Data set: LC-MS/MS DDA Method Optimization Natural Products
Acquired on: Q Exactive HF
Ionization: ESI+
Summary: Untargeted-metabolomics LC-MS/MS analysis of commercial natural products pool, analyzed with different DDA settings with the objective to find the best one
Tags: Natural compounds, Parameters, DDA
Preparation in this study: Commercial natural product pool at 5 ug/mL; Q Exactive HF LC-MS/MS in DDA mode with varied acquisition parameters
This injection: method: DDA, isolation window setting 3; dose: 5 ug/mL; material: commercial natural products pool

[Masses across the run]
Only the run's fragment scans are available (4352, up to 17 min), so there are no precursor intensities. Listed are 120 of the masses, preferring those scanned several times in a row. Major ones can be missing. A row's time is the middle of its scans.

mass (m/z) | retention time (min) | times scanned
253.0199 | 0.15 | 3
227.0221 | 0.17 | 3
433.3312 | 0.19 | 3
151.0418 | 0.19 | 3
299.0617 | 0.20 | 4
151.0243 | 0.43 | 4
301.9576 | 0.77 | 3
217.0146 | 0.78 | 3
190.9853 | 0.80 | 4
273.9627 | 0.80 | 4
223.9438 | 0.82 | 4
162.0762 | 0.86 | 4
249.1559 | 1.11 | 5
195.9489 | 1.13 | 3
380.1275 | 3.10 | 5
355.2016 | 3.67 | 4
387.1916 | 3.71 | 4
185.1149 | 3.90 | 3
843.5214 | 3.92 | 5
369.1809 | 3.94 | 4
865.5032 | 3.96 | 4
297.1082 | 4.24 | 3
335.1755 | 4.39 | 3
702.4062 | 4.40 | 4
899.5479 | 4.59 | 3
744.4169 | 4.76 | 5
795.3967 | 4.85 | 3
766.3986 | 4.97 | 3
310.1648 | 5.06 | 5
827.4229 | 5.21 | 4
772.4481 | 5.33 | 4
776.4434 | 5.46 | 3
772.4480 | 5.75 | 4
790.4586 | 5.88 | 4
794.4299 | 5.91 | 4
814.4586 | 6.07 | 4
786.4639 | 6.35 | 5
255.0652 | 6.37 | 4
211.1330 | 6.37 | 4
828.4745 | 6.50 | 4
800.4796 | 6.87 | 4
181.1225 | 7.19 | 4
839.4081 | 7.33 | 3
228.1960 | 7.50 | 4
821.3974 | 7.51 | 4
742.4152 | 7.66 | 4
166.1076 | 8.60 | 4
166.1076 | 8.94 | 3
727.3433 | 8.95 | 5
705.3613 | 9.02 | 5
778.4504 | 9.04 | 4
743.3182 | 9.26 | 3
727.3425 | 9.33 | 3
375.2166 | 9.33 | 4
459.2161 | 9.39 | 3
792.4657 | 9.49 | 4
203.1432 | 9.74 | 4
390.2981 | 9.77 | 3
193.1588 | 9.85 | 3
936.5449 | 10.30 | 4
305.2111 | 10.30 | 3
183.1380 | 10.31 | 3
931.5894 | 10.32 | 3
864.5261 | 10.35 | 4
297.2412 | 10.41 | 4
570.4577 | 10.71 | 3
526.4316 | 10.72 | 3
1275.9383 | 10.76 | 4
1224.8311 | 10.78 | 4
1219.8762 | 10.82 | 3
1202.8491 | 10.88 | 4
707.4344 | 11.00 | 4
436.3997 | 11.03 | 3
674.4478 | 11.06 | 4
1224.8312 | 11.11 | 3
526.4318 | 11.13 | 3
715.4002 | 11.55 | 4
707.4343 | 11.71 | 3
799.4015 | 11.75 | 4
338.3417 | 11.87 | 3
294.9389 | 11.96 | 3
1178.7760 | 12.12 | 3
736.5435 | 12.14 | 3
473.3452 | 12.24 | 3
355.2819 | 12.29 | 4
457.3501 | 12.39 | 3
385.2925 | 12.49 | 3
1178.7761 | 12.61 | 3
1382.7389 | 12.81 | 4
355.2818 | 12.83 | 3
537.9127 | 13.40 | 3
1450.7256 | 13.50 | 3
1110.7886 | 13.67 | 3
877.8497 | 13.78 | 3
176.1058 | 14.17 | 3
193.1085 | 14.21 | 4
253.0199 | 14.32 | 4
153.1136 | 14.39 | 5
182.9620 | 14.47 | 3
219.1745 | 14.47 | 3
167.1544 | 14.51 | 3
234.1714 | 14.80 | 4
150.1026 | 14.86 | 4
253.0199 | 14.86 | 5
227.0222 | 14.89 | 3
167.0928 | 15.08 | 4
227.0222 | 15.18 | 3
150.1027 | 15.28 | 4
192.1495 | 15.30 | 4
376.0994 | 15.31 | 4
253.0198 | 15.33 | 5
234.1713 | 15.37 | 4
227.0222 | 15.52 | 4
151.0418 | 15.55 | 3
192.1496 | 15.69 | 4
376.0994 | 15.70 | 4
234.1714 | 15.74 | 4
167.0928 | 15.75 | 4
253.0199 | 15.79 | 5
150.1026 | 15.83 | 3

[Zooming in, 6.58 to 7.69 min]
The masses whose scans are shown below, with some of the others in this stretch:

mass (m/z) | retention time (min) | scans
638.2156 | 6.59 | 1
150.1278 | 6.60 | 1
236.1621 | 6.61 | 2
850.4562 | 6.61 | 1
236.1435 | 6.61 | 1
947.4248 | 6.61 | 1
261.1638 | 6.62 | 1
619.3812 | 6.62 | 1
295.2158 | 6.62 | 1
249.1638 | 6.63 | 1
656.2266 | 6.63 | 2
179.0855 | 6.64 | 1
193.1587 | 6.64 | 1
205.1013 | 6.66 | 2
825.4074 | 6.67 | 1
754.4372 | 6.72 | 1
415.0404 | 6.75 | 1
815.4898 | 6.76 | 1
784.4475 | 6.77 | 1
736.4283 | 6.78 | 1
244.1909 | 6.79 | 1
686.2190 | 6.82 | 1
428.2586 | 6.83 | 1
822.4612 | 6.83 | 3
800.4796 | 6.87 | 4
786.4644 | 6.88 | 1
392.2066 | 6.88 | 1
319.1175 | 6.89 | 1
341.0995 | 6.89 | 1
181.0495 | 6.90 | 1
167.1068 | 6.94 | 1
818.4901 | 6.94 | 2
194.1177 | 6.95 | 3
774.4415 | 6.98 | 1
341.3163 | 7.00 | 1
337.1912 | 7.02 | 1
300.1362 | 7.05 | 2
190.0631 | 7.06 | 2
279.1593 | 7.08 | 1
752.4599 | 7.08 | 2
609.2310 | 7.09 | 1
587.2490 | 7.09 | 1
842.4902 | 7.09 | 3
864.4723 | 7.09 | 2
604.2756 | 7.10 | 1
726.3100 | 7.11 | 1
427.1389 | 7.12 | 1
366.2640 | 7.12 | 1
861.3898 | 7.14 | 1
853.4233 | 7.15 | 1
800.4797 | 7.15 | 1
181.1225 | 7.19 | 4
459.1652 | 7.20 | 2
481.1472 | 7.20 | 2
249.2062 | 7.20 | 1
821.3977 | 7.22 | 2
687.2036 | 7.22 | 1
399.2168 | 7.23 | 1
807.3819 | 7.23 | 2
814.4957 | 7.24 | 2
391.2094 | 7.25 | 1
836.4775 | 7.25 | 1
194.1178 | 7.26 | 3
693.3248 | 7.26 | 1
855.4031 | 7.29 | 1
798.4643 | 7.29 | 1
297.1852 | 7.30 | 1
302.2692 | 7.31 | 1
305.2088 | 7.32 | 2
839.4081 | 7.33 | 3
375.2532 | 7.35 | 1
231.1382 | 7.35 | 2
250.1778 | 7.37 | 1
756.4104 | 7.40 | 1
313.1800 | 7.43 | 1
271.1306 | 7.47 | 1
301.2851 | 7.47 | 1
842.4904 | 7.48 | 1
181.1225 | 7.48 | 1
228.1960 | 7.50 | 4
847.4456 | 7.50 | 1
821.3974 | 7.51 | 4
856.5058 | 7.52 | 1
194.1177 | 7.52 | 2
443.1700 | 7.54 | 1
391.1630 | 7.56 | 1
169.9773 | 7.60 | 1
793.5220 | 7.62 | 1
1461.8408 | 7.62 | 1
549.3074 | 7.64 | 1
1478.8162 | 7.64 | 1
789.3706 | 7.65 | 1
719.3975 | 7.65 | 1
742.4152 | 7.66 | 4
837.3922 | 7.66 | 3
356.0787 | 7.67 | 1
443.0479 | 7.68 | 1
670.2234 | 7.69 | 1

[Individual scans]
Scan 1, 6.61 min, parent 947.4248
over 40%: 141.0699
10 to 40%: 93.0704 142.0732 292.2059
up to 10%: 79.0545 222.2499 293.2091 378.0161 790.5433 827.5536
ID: Low-mass fragments fit 141.0699 C11H9+, 93.0704 C7H9+. No formula scored well. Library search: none.

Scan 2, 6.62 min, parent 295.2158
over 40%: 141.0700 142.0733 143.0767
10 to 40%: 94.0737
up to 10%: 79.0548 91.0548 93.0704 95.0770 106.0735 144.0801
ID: Low-mass fragments fit 141.0700 C11H9+, 93.0704 C7H9+. No formula scored well. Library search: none.

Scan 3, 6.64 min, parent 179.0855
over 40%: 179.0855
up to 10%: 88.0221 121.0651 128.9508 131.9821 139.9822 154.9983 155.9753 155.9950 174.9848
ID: Tentative composition C14H11+. May be an in-source fragment.

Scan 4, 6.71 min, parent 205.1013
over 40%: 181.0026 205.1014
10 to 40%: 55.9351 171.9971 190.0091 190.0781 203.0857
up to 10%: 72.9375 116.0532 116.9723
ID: Ion formula C16H13+; adduct and structure open. This scan alone may not settle the call.

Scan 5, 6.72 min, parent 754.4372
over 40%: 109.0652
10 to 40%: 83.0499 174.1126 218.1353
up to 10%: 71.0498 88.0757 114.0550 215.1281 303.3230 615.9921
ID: C39H64NO13+; most likely C39H63NO13 as [M+H]+. No structure assigned. Confidence 0.88.
Peak assignments:
71.0498 = C4H7O+
83.0499 = C5H7O+
88.0757 = C4H10NO+
109.0652 = C7H9O+
114.0550 = C5H8NO2+
174.1126 = C8H16NO3+
215.1281 = C11H19O4+
Ranked candidates:
Leucomycin A5, CCCC(=O)OC1C(C)OC(OC2C(C)OC(OC3C(CC=O)CC(C)C(O)C=CC=CCC(C)OC(=O)CC(O)C3OC)C(O)C2N(C)C)CC1(C)O as [M+H-H2O]+ 7%
CCCC(=O)OC1C(C)OC(OC2C(C)OC(OC3C(CC=O)CC(C)=CC=CC=CCC(C)OC(=O)CC(O)C3OC)C(O)C2N(C)C)CC1(C)O as [M+H]+ (in silico) 5%
not listed 88%

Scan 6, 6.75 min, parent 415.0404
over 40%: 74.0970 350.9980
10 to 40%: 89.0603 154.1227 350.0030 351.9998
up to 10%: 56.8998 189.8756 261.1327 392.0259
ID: Low-mass fragments fit 154.1227 C9H16NO+, 89.0603 C4H9O2+, 74.0970 C4H12N+. No formula scored well. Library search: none.

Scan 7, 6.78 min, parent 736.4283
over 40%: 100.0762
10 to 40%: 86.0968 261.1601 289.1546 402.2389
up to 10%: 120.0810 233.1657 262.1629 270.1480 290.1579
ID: Tentatively CC(C)CC(NC(=O)C(CCc1ccccc1)NC(=O)CN1CCOCC1)C(=O)NC(Cc1ccccc1)C(=O)NC(CC(C)C)C(=O)C1(CO)CO1 or a related isomer (C40H57N5O8, [M+H]+). Confidence 0.56.
Peak assignments:
86.0968 = C5H12N+
100.0762 = C5H10NO+
120.0810 = C8H10N+
261.1601 = C15H21N2O2+
289.1546 = C16H21N2O3+
402.2389 = C22H32N3O4+

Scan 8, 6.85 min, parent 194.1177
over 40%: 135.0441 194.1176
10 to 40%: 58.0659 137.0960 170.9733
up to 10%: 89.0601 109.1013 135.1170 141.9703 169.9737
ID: Ion formula C11H16NO2+; adduct and structure open. Confidence 0.99.
Peak assignments:
58.0659 = C3H8N+
109.1013 = C8H13+ (loss of C3H3NO2)
135.0441 = C8H7O2+ (loss of C3H9N)
135.1170 = C10H15+ (loss of CHNO2)
137.0960 = C9H13O+ (loss of C2H3NO)
194.1176 = C11H16NO2+ precursor
Ranked candidates:
(3-carboxyphenyl)methyl-trimethylazanium, C[N+](C)(C)Cc1cccc(C(=O)O)c1 as [M]+ 41%
1,3-Benzodioxolylbutanamine, CCC(N)Cc1ccc2c(c1)OCO2 as [M+H]+ 13%
(4-carboxyphenyl)methyl-trimethylazanium, C[N+](C)(C)Cc1ccc(C(=O)O)cc1 as [M]+ 11%
not listed 35%

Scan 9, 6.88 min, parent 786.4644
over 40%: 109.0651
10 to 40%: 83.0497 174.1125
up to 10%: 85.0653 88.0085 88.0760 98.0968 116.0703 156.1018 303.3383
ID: Level 3: C40H67NO14 | [M+H]+ | Turimycin H-5 or isomer | C1C(=O)OC(C)CC=CC=CC(O)C(C)CC(CC=O)C(OC2OC(C)C(OC3CC(C)(O)C(OC(=O)CC(C)C)C(C)O3)C(N(C)C)C2O)C(OC)C1O. Class: Organic oxygen compounds > Organooxygen compounds.
Peak assignments:
83.0497 = C5H7O+
85.0653 = C5H9O+
88.0760 = C4H10NO+
98.0968 = C6H12N+
109.0651 = C7H9O+
116.0703 = C5H10NO2+
156.1018 = C8H14NO2+
174.1125 = C8H16NO3+

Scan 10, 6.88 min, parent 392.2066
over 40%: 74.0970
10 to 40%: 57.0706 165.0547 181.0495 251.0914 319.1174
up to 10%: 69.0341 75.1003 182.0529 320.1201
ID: Formula candidates: C21H30NO6+, score 0.88. If C21H30NO6+: fragments: 319.1174 C17H19O6+, 251.0914 C13H15O5+, 181.0495 C9H9O4+, 165.0547 C9H9O3+, 69.0341 C4H5O+, 57.0706 C4H9+. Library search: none.

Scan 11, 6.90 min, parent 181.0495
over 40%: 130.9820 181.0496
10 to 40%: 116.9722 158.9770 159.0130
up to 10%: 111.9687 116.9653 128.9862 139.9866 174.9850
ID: Ion formula C9H9O4+; adduct and structure open. This scan alone may not settle the call. Some main peaks are unassigned, so the spectrum may be mixed.

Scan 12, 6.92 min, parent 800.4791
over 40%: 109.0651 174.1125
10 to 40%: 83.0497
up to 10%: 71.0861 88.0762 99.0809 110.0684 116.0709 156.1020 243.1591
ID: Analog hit: Turimycin H-5 | COC1C(O)CC(=O)OC(C)CC=CC=CC(O)C(C)CC(CC=O)C1OC1OC(C)C(OC2CC(C)(O)C(OC(=O)CC(C)C)C(C)O2)C(N(C)C)C1O | [M+H]+ | delta +14.0157 | +CH2. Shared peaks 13, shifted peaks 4. Ion C41H70NO14+, neutral C41H69NO14. Reads as one more CH2 (methylated form or homolog).
Peak assignments:
71.0861 = C5H11+
83.0497 = C5H7O+
88.0762 = C4H10NO+
99.0809 = C6H11O+
109.0651 = C7H9O+
116.0709 = C5H10NO2+
156.1020 = C8H14NO2+
174.1125 = C8H16NO3+
243.1591 = C13H23O4+

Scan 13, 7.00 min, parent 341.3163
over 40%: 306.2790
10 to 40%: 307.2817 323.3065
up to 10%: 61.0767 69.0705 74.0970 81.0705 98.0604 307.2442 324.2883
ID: Tentatively the lipid FA 18:1;O amide of ethylenediamine (C20H40N2O2, [M+H]+). Confidence 0.60.
Peak assignments:
74.0970 = C4H12N+
98.0604 = C5H8NO+
306.2790 = C20H36NO+ (loss of H2O + NH3)
323.3065 = C20H39N2O+ (loss of H2O)

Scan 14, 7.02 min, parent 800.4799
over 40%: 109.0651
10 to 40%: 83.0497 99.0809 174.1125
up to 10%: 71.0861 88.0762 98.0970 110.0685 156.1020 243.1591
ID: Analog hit: Turimycin H-5 | COC1C(O)CC(=O)OC(C)CC=CC=CC(O)C(C)CC(CC=O)C1OC1OC(C)C(OC2CC(C)(O)C(OC(=O)CC(C)C)C(C)O2)C(N(C)C)C1O | [M+H]+ | delta +14.0157 | +CH2. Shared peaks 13, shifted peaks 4. Formula C41H69NO14, [M+H]+. Most simply one more CH2 (methylated form or homolog), position undetermined.
Peak assignments:
71.0861 = C5H11+
83.0497 = C5H7O+
88.0762 = C4H10NO+
98.0970 = C6H12N+
99.0809 = C6H11O+
109.0651 = C7H9O+
156.1020 = C8H14NO2+
174.1125 = C8H16NO3+
243.1591 = C13H23O4+

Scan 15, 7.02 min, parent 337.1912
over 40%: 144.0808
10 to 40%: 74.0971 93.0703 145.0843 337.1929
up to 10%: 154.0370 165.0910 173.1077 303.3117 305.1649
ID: C21H24N2O2, seen as [M+H]+. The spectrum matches Catharanthine, CCC1=CC2CN3CCc4c([nH]c5ccccc45)C(C(=O)OC)(C2)C13 (MSI level 2).
Peak assignments:
93.0703 = C7H9+
144.0808 = C10H10N+
165.0910 = C10H13O2+
173.1077 = C11H13N2+
337.1929 = C21H25N2O2+ precursor

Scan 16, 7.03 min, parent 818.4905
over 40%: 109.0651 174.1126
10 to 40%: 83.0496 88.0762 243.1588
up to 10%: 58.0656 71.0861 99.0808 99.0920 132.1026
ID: C41H72NO15+; most likely C41H71NO15 as [M+H]+. No structure assigned. Confidence 0.96.
Peak assignments:
58.0656 = C3H8N+
71.0861 = C5H11+
83.0496 = C5H7O+
88.0762 = C4H10NO+
99.0808 = C6H11O+
109.0651 = C7H9O+
132.1026 = C6H14NO2+
174.1126 = C8H16NO3+
243.1588 = C13H23O4+

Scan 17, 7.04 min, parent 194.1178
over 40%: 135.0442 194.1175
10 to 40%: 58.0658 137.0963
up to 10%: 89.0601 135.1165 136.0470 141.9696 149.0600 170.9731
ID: C11H16NO2+; most likely C11H15NO2 as [M+H]+. No structure assigned. Confidence 0.95.
Peak assignments:
58.0658 = C3H8N+
135.0442 = C8H7O2+ (loss of C3H9N)
135.1165 = C10H15+ (loss of CHNO2)
137.0963 = C9H13O+ (loss of C2H3NO)
149.0600 = C9H9O2+ (loss of C2H7N)
194.1175 = C11H16NO2+ precursor

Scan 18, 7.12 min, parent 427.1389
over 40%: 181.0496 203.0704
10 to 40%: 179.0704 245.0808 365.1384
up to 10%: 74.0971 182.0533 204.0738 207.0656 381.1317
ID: C23H23O8+; most likely C23H22O8 as [M+H]+. No structure assigned. Confidence 0.98.
Peak assignments:
179.0704 = C10H11O3+
181.0496 = C9H9O4+
203.0704 = C12H11O3+
207.0656 = C11H11O4+
245.0808 = C14H13O4+
365.1384 = C22H21O5+ (loss of CH2O3)
Ranked candidates for C23H22O8 [M+H]+:
COc1cc2c(cc1OC)C1(O)C(=O)c3ccc4c(c3OC1C(O)O2)C=CC(C)(C)O4 17%
COc1cc2c(cc1OC)C(=O)C(Oc1c(C(=O)O)ccc3c1C=CC(C)(C)O3)CO2 8%
C=C(C)C1Cc2c(ccc3c2OC2C(O)Oc4cc(OC)c(OC)cc4C2(O)C3=O)O1 7%
not listed 68%

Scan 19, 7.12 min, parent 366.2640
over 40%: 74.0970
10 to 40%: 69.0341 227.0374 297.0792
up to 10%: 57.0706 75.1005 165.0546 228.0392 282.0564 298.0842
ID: Tentative composition C21H36NO4+. Confidence 0.78.
Peak assignments:
57.0706 = C4H9+
69.0341 = C4H5O+
74.0970 = C4H12N+
165.0546 = C9H9O3+

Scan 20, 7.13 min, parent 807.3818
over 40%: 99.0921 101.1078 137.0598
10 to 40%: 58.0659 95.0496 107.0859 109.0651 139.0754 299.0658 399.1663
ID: Ion formula C42H55N4O12+; adduct and structure open. Confidence 0.92. Likely class: Naphthofurans.
Peak assignments:
58.0659 = C3H8N+
95.0496 = C6H7O+
99.0921 = C5H11N2+
101.1078 = C5H13N2+
107.0859 = C8H11+
109.0651 = C7H9O+
137.0598 = C8H9O2+
139.0754 = C8H11O2+

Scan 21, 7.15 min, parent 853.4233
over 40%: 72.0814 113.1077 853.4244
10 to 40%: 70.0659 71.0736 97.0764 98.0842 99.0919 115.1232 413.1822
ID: Low-mass fragments fit 115.1232 C6H15N2+, 113.1077 C6H13N2+, 99.0919 C5H11N2+, 97.0764 C5H9N2+. No formula scored well. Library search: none.

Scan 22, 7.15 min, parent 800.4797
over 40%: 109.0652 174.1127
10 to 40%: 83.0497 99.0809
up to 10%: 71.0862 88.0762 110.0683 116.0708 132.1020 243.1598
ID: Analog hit: Turimycin H-5 | COC1C(O)CC(=O)OC(C)CC=CC=CC(O)C(C)CC(CC=O)C1OC1OC(C)C(OC2CC(C)(O)C(OC(=O)CC(C)C)C(C)O2)C(N(C)C)C1O | [M+H]+ | delta +14.0157 | +CH2. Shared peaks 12, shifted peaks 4. Ion C41H70NO14+, neutral C41H69NO14. Most simply one more CH2 (methylated form or homolog), position undetermined.
Peak assignments:
71.0862 = C5H11+
83.0497 = C5H7O+
88.0762 = C4H10NO+
99.0809 = C6H11O+
109.0652 = C7H9O+
116.0708 = C5H10NO2+
132.1020 = C6H14NO2+
174.1127 = C8H16NO3+
243.1598 = C13H23O4+

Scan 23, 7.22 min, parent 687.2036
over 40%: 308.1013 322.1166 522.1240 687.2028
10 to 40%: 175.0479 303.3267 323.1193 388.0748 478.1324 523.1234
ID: Formula candidates: C32H35N2O15+, score 0.46. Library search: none.

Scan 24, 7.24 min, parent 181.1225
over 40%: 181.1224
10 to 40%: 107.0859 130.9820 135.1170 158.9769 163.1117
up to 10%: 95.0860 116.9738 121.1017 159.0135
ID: C11H17O2+; most likely C11H16O2 as [M+H]+. No structure assigned. Confidence 0.97.
Peak assignments:
95.0860 = C7H11+ (loss of C4H6O2)
107.0859 = C8H11+ (loss of C3H6O2)
121.1017 = C9H13+ (loss of C2H4O2)
135.1170 = C10H15+ (loss of CH2O2)
163.1117 = C11H15O+ (loss of H2O)
181.1224 = C11H17O2+ precursor
Ranked candidates for C11H16O2 [M+H]+:
Dihydroactinidiolide, CC1(C)CCCC2(C)OC(=O)C=C12 48%
not listed 52%

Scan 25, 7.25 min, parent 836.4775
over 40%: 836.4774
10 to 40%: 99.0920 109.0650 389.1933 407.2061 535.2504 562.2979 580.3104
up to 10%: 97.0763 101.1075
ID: C42H71NNaO14+; most likely C42H71NO14 as [M+Na]+. No structure assigned. Confidence 0.92. Likely class: Fatty Acyls. Another ion of the same compound would help confirm this.
Peak assignments:
109.0650 = C7H9O+
389.1933 = C20H30NaO6+
407.2061 = C22H31O7+
580.3104 = C28H47NNaO10+
836.4774 = C42H71NNaO14+ precursor

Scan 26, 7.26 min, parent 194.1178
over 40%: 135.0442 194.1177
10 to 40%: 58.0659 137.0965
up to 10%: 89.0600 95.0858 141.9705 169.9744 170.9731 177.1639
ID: Ion formula C11H16NO2+; adduct and structure open. Confidence 1.00.
Peak assignments:
58.0659 = C3H8N+
95.0858 = C7H11+ (loss of C4H5NO2)
135.0442 = C8H7O2+ (loss of C3H9N)
137.0965 = C9H13O+ (loss of C2H3NO)
194.1177 = C11H16NO2+ precursor

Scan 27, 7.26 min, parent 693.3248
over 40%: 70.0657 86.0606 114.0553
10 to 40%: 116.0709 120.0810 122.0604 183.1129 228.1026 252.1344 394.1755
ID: C35H45N6O9+; most likely C35H44N6O9 as [M+H]+. No structure assigned. Another ion of the same compound would help confirm this. Confidence 0.77.
Peak assignments:
70.0657 = C4H8N+
86.0606 = C4H8NO+
114.0553 = C5H8NO2+
116.0709 = C5H10NO2+
120.0810 = C8H10N+
122.0604 = C7H8NO+
183.1129 = C9H15N2O2+
228.1026 = C14H14NO2+
252.1344 = C12H18N3O3+
394.1755 = C20H22N6O3+•

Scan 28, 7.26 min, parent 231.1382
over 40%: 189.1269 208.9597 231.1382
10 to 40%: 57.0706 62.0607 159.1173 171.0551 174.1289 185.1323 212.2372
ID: Ion formula C15H19O2+; adduct and structure open. Confidence 0.99.
Peak assignments:
57.0706 = C4H9+
159.1173 = C12H15+ (loss of C3H4O2)
185.1323 = C14H17+ (loss of CH2O2)
189.1269 = C13H17O+ (loss of C2H2O)
231.1382 = C15H19O2+ precursor

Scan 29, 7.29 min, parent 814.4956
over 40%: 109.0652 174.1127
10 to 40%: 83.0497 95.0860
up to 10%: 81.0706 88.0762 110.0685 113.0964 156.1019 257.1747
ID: Elutes with scan 25, and the two masses fit one molecule, C42H71NO14, as [M+Na]+ there and [M+H]+ here. The ion is then C42H72NO14+.
Peak assignments:
81.0706 = C6H9+
83.0497 = C5H7O+
88.0762 = C4H10NO+
109.0652 = C7H9O+
113.0964 = C7H13O+
156.1019 = C8H14NO2+
174.1127 = C8H16NO3+
257.1747 = C14H25O4+

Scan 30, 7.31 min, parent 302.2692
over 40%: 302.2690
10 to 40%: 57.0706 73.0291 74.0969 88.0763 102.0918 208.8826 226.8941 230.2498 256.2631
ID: Tentative composition C17H36NO3+. Confidence 0.66.
Peak assignments:
57.0706 = C4H9+
73.0291 = C3H5O2+
74.0969 = C4H12N+
88.0763 = C4H10NO+
102.0918 = C5H12NO+
256.2631 = C16H34NO+ (loss of CH2O2)
302.2690 = C17H36NO3+ precursor

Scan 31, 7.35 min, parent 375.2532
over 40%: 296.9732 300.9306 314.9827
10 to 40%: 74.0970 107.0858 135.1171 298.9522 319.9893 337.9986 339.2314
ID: Ion formula C23H35O4+; adduct and structure open. This scan alone may not settle the call. Some main peaks are unassigned, so the spectrum may be mixed.

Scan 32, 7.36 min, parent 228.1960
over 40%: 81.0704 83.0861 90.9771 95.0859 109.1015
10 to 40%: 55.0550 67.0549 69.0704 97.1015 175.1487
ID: Ion formula C13H26NO2+; adduct and structure open. Confidence 1.00.
Peak assignments:
55.0550 = C4H7+
67.0549 = C5H7+
69.0704 = C5H9+
81.0704 = C6H9+
83.0861 = C6H11+
95.0859 = C7H11+
97.1015 = C7H13+
109.1015 = C8H13+
175.1487 = C13H19+ (loss of 2 H2O + NH3)

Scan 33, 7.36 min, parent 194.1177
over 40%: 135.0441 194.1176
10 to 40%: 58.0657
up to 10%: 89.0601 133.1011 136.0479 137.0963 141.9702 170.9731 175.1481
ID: Ion formula C11H16NO2+; adduct and structure open. Confidence 1.00.
Peak assignments:
58.0657 = C3H8N+
133.1011 = C10H13+ (loss of CH3NO2)
135.0441 = C8H7O2+ (loss of C3H9N)
137.0963 = C9H13O+ (loss of C2H3NO)
194.1176 = C11H16NO2+ precursor

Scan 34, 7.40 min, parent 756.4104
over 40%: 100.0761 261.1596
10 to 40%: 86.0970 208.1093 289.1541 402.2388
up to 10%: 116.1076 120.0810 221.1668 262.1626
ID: C40H59ClN5O7+; most likely C40H58ClN5O7 as [M+H]+. No structure assigned. Confidence 0.94.
Peak assignments:
86.0970 = C5H12N+
100.0761 = C5H10NO+
116.1076 = C6H14NO+
120.0810 = C8H10N+
221.1668 = C12H26ClO+
261.1596 = C15H21N2O2+
289.1541 = C14H19N5O2+•
402.2388 = C22H32N3O4+
Ranked candidates for C40H58ClN5O7 [M+H]+:
CC(C)CC(NC(=O)C(CCc1ccccc1)NC(=O)CN1CCOCC1)C(=O)NC(Cc1ccccc1)C(=O)NC(CC(C)C)C(=O)C(C)(Cl)CO 48%
CC(C)CC(NC(=O)C(CCc1ccccc1)NC(=O)CN1CCOCC1)C(=O)NC(Cc1ccccc1)C(=O)NC(CC(C)C)C(=O)C(C)(O)CCl 31%
not listed 21%

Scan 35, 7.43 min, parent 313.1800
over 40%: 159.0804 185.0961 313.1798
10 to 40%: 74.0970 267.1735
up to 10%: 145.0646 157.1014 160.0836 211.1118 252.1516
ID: Ion formula C20H25O3+; adduct and structure open. Confidence 1.00. Likely class: Prenol lipids.
Peak assignments:
145.0646 = C10H9O+
157.1014 = C12H13+
159.0804 = C11H11O+
185.0961 = C13H13O+
211.1118 = C15H15O+
313.1798 = C20H25O3+ precursor

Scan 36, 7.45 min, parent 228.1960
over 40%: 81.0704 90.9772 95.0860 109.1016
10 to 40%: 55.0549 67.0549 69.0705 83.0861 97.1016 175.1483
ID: Ion formula C13H26NO2+; adduct and structure open. Confidence 1.00.
Peak assignments:
55.0549 = C4H7+
67.0549 = C5H7+
69.0705 = C5H9+
81.0704 = C6H9+
83.0861 = C6H11+
95.0860 = C7H11+
97.1016 = C7H13+
109.1016 = C8H13+
175.1483 = C13H19+ (loss of 2 H2O + NH3)

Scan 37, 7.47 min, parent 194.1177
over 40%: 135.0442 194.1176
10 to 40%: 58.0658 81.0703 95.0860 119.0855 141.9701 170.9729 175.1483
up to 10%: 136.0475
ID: Ion formula C11H16NO2+; adduct and structure open. Confidence 0.99.
Peak assignments:
58.0658 = C3H8N+
81.0703 = C6H9+
95.0860 = C7H11+ (loss of C4H5NO2)
119.0855 = C9H11+ (loss of C2H5NO2)
135.0442 = C8H7O2+ (loss of C3H9N)
194.1176 = C11H16NO2+ precursor

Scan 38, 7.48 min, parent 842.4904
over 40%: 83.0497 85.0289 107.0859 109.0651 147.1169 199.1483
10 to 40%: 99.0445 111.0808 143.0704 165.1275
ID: C43H72NO15+; most likely C43H68O15 as [M+NH4]+. No structure assigned. Confidence 0.95.
Peak assignments:
83.0497 = C5H7O+
85.0289 = C4H5O2+
99.0445 = C5H7O2+
107.0859 = C8H11+
109.0651 = C7H9O+
111.0808 = C7H11O+
143.0704 = C7H11O3+
147.1169 = C11H15+
165.1275 = C11H17O+
199.1483 = C15H19+
Ranked candidates for C43H68O15 [M+NH4]+:
CCC1C=C(C)C(O)CC=CC=C(COC2OC(C)C(O)C(O)C2OC)C(=O)OC(C(C)O)CC=C(C)C=C(C)C1OC1OC(C)(C)C(OC(=O)C(C)C)C(O)C1O 14%
not listed 86%

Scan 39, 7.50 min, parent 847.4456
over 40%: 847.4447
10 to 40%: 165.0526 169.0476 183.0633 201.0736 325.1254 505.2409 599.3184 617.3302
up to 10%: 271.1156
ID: Appears at about the same time as scan 38, and together they fit one molecule, C43H68O15, as [M+NH4]+ there and [M+Na]+ here. Tentatively CCC1C=C(C)C(O)CC=CC=C(COC2OC(C)C(O)C(O)C2OC)C(=O)OC(C(C)O)CC=C(C)C=C(C)C1OC1OC(C)(C)C(OC(=O)C(C)C)C(O)C1O or a related isomer (C43H68O15, [M+Na]+). Confidence 0.53. Likely class: Organooxygen compounds.
Peak assignments:
165.0526 = C7H10NaO3+
169.0476 = C6H10NaO4+
183.0633 = C7H12NaO4+
201.0736 = C7H14NaO5+
271.1156 = C11H20NaO6+
325.1254 = C14H22NaO7+
505.2409 = C25H38NaO9+
599.3184 = C32H48NaO9+
617.3302 = C32H50NaO10+
847.4447 = C43H68NaO15+ precursor

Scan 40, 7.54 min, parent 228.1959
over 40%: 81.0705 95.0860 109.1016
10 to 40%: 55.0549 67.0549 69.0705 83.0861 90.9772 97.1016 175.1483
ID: Ion formula C13H26NO2+; adduct and structure open. Confidence 1.00. Likely class: Fatty Acyls.
Peak assignments:
55.0549 = C4H7+
67.0549 = C5H7+
69.0705 = C5H9+
81.0705 = C6H9+
83.0861 = C6H11+
95.0860 = C7H11+
97.1016 = C7H13+
109.1016 = C8H13+
175.1483 = C13H19+ (loss of 2 H2O + NH3)

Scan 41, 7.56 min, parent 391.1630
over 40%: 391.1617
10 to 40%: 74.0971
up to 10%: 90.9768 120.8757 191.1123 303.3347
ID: Ion formula C21H24N2NaO4+; adduct and structure open. Another ion of the same compound would help confirm this.

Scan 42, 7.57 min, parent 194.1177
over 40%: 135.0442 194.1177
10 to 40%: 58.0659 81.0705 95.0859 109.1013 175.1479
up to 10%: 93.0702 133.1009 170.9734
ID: Ion formula C11H16NO2+; adduct and structure open. Confidence 0.99.
Peak assignments:
58.0659 = C3H8N+
81.0705 = C6H9+
93.0702 = C7H9+
95.0859 = C7H11+ (loss of C4H5NO2)
109.1013 = C8H13+ (loss of C3H3NO2)
133.1009 = C10H13+ (loss of CH3NO2)
135.0442 = C8H7O2+ (loss of C3H9N)
194.1177 = C11H16NO2+ precursor

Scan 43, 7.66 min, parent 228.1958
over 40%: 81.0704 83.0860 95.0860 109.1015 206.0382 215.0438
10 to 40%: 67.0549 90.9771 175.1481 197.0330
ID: Ion formula C13H26NO2+; adduct and structure open. Confidence 1.00. Likely class: Carboxylic acids and derivatives.
Peak assignments:
67.0549 = C5H7+
81.0704 = C6H9+
83.0860 = C6H11+
95.0860 = C7H11+
109.1015 = C8H13+
175.1481 = C13H19+ (loss of 2 H2O + NH3)

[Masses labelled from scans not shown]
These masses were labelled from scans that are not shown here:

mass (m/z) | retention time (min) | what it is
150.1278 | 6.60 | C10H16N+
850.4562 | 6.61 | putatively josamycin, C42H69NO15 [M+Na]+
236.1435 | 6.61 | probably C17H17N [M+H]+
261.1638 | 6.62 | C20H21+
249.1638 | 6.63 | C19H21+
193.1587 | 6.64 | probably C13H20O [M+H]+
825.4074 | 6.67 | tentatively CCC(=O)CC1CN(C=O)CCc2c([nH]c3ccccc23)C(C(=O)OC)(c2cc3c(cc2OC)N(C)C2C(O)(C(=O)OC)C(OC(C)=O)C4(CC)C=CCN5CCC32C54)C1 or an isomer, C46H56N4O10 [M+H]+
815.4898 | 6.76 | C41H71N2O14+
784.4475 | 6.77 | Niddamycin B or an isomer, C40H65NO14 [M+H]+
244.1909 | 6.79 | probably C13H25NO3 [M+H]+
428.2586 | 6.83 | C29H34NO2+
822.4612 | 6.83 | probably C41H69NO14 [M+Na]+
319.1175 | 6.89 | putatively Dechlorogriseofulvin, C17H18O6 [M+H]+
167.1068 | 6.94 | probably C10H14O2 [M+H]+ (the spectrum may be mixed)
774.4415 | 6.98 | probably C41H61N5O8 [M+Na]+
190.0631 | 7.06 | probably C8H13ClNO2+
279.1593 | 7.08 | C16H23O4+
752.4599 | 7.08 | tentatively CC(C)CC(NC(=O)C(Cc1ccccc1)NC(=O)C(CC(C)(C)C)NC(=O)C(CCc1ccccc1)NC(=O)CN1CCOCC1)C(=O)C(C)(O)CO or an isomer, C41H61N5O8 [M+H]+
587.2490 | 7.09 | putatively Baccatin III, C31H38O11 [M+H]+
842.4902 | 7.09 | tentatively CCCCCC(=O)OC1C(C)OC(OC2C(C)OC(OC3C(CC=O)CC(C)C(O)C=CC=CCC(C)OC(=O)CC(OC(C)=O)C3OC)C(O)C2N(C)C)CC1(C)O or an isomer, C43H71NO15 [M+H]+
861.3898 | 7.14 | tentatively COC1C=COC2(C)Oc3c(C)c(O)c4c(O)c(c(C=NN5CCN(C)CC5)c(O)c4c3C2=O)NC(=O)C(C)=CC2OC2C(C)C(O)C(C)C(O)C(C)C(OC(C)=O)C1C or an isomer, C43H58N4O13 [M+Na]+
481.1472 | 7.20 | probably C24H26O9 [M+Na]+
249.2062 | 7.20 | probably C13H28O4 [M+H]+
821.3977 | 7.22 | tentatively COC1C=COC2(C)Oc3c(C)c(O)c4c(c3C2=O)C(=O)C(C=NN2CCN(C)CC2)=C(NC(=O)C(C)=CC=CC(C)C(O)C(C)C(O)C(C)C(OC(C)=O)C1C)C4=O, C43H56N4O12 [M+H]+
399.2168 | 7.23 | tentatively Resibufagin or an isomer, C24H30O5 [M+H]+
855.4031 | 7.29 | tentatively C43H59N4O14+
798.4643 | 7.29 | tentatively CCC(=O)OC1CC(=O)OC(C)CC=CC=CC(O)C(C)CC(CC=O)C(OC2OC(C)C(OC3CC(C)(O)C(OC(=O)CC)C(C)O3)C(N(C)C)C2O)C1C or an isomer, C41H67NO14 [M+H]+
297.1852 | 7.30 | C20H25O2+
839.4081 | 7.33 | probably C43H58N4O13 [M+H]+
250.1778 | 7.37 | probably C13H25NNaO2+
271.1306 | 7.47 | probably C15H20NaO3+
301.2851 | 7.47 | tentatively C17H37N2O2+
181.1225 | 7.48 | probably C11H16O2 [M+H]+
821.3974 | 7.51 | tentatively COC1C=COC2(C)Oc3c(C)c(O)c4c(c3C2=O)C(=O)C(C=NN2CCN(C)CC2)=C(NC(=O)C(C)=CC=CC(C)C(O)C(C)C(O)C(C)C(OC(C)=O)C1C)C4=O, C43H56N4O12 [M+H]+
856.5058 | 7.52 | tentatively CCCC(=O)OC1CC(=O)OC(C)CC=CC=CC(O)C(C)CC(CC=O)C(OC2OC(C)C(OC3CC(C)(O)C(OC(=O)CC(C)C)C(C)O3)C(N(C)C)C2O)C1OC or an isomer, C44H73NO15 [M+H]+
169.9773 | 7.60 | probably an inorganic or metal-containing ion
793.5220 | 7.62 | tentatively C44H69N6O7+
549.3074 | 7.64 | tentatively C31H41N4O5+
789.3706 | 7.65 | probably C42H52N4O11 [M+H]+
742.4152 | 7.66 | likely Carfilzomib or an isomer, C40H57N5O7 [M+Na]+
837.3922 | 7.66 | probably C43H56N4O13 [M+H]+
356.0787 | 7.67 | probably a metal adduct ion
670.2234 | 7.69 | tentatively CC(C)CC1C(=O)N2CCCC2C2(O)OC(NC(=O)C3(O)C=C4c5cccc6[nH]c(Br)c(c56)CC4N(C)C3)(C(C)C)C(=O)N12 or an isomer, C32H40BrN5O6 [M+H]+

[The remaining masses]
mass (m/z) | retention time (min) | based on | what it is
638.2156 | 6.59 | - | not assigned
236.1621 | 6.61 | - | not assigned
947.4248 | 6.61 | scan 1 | not assigned
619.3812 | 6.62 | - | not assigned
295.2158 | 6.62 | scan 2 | not assigned
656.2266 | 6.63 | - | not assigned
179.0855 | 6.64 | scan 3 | tentatively C14H11+
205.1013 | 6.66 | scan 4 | probably C16H13+
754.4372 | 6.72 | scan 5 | probably C39H63NO13 [M+H]+
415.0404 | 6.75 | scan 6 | not assigned
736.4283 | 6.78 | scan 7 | tentatively CC(C)CC(NC(=O)C(CCc1ccccc1)NC(=O)CN1CCOCC1)C(=O)NC(Cc1ccccc1)C(=O)NC(CC(C)C)C(=O)C1(CO)CO1 or an isomer, C40H57N5O8 [M+H]+
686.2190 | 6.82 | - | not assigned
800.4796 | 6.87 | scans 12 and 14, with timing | probably [M+H-H2O]+ of the molecule that gives 818.4901 (C41H71NO15)
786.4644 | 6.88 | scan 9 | tentatively Turimycin H-5 or an isomer, C40H67NO14 [M+H]+
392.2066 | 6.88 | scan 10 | not assigned
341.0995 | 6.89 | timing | probably [M+Na]+ of the molecule that gives 319.1175 (putatively Dechlorogriseofulvin)
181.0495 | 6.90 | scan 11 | probably C9H9O4+ (the spectrum may be mixed)
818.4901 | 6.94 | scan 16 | probably C41H71NO15 [M+H]+
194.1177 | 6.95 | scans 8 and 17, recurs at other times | probably C11H15NO2 [M+H]+ (perhaps background, or a peak's tail)
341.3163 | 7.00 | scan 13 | tentatively FA 18:1;O amide of ethylenediamine, C20H40N2O2 [M+H]+
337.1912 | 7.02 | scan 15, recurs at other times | putatively Catharanthine, C21H24N2O2 [M+H]+ (perhaps background, or a peak's tail)
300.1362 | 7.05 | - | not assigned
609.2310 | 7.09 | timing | probably [M+Na]+ of the molecule that gives 587.2490 (putatively Baccatin III)
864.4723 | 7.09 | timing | probably [M+Na]+ of the molecule that gives 842.4902 (C43H71NO15)
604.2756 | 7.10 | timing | probably [M+NH4]+ of the molecule that gives 587.2490 (putatively Baccatin III)
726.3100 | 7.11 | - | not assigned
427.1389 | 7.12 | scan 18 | probably C23H22O8 [M+H]+
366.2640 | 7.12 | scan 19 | tentatively C21H36NO4+
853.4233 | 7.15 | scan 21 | not assigned
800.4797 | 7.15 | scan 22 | probably C41H69NO14 [M+H]+
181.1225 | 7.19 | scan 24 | probably C11H16O2 [M+H]+
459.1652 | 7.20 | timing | probably [M+H]+ of the molecule that gives 481.1472 (C24H26O9)
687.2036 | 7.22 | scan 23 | not assigned
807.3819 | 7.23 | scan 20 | C42H55N4O12+
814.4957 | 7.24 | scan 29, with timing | probably [M+H]+ of the molecule that gives 836.4775 (C42H71NO14)
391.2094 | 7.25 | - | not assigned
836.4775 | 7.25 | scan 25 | probably C42H71NO14 [M+Na]+
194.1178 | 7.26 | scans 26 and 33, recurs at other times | C11H16NO2+ (perhaps background, or a peak's tail)
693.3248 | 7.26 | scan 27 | probably C35H44N6O9 [M+H]+
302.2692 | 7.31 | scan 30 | tentatively C17H36NO3+
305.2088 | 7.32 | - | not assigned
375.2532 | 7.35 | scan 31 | probably C23H35O4+ (the spectrum may be mixed)
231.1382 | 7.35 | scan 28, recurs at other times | C15H19O2+ (perhaps background, or a peak's tail)
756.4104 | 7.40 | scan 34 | probably C40H58ClN5O7 [M+H]+
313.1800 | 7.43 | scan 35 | C20H25O3+
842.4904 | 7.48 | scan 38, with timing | probably [M+NH4]+ of the molecule that gives 847.4456 (C43H68O15)
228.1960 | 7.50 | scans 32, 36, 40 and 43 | C13H26NO2+
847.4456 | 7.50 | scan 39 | tentatively CCC1C=C(C)C(O)CC=CC=C(COC2OC(C)C(O)C(O)C2OC)C(=O)OC(C(C)O)CC=C(C)C=C(C)C1OC1OC(C)(C)C(OC(=O)C(C)C)C(O)C1O or an isomer, C43H68O15 [M+Na]+
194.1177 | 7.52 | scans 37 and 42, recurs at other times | C11H16NO2+ (perhaps background, or a peak's tail)
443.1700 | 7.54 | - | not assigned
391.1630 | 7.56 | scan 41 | probably C21H24N2NaO4+
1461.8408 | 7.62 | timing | probably [2M+Na]+ of the molecule that gives 742.4152 (likely Carfilzomib or an isomer)
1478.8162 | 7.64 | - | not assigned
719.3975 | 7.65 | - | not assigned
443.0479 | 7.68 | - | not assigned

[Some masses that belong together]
- At 6.89 min, 2 masses probably come from one molecule, putatively Dechlorogriseofulvin (C17H18O6): 319.1175 [M+H]+ and 341.0995 [M+Na]+.
- At 6.94 min, 2 masses probably come from one molecule, C41H71NO15: 818.4901 [M+H]+ and 800.4796 [M+H-H2O]+.
- At 7.09 min, 3 masses probably come from one molecule, putatively Baccatin III (C31H38O11): 587.2490 [M+H]+, 609.2310 [M+Na]+ and 604.2756 [M+NH4]+.
- At 7.09 min, 2 masses probably come from one molecule, tentatively CCCCCC(=O)OC1C(C)OC(OC2C(C)OC(OC3C(CC=O)CC(C)C(O)C=CC=CCC(C)OC(=O)CC(OC(C)=O)C3OC)C(O)C2N(C)C)CC1(C)O or an isomer (C43H71NO15): 842.4902 [M+H]+ and 864.4723 [M+Na]+.
- At 7.20 min, 2 masses probably come from one molecule, C24H26O9: 481.1472 [M+Na]+ and 459.1652 [M+H]+.
- At 7.25 min, 2 masses probably come from one molecule, C42H71NO14: 836.4775 [M+Na]+ and 814.4957 [M+H]+.
- At 7.50 min, 2 masses probably come from one molecule, tentatively CCC1C=C(C)C(O)CC=CC=C(COC2OC(C)C(O)C(O)C2OC)C(=O)OC(C(C)O)CC=C(C)C=C(C)C1OC1OC(C)(C)C(OC(=O)C(C)C)C(O)C1O or an isomer (C43H68O15): 847.4456 [M+Na]+ and 842.4904 [M+NH4]+.
- At 7.66 min, 2 masses probably come from one molecule, likely Carfilzomib or an isomer (C40H57N5O7): 742.4152 [M+Na]+ and 1461.8408 [2M+Na]+.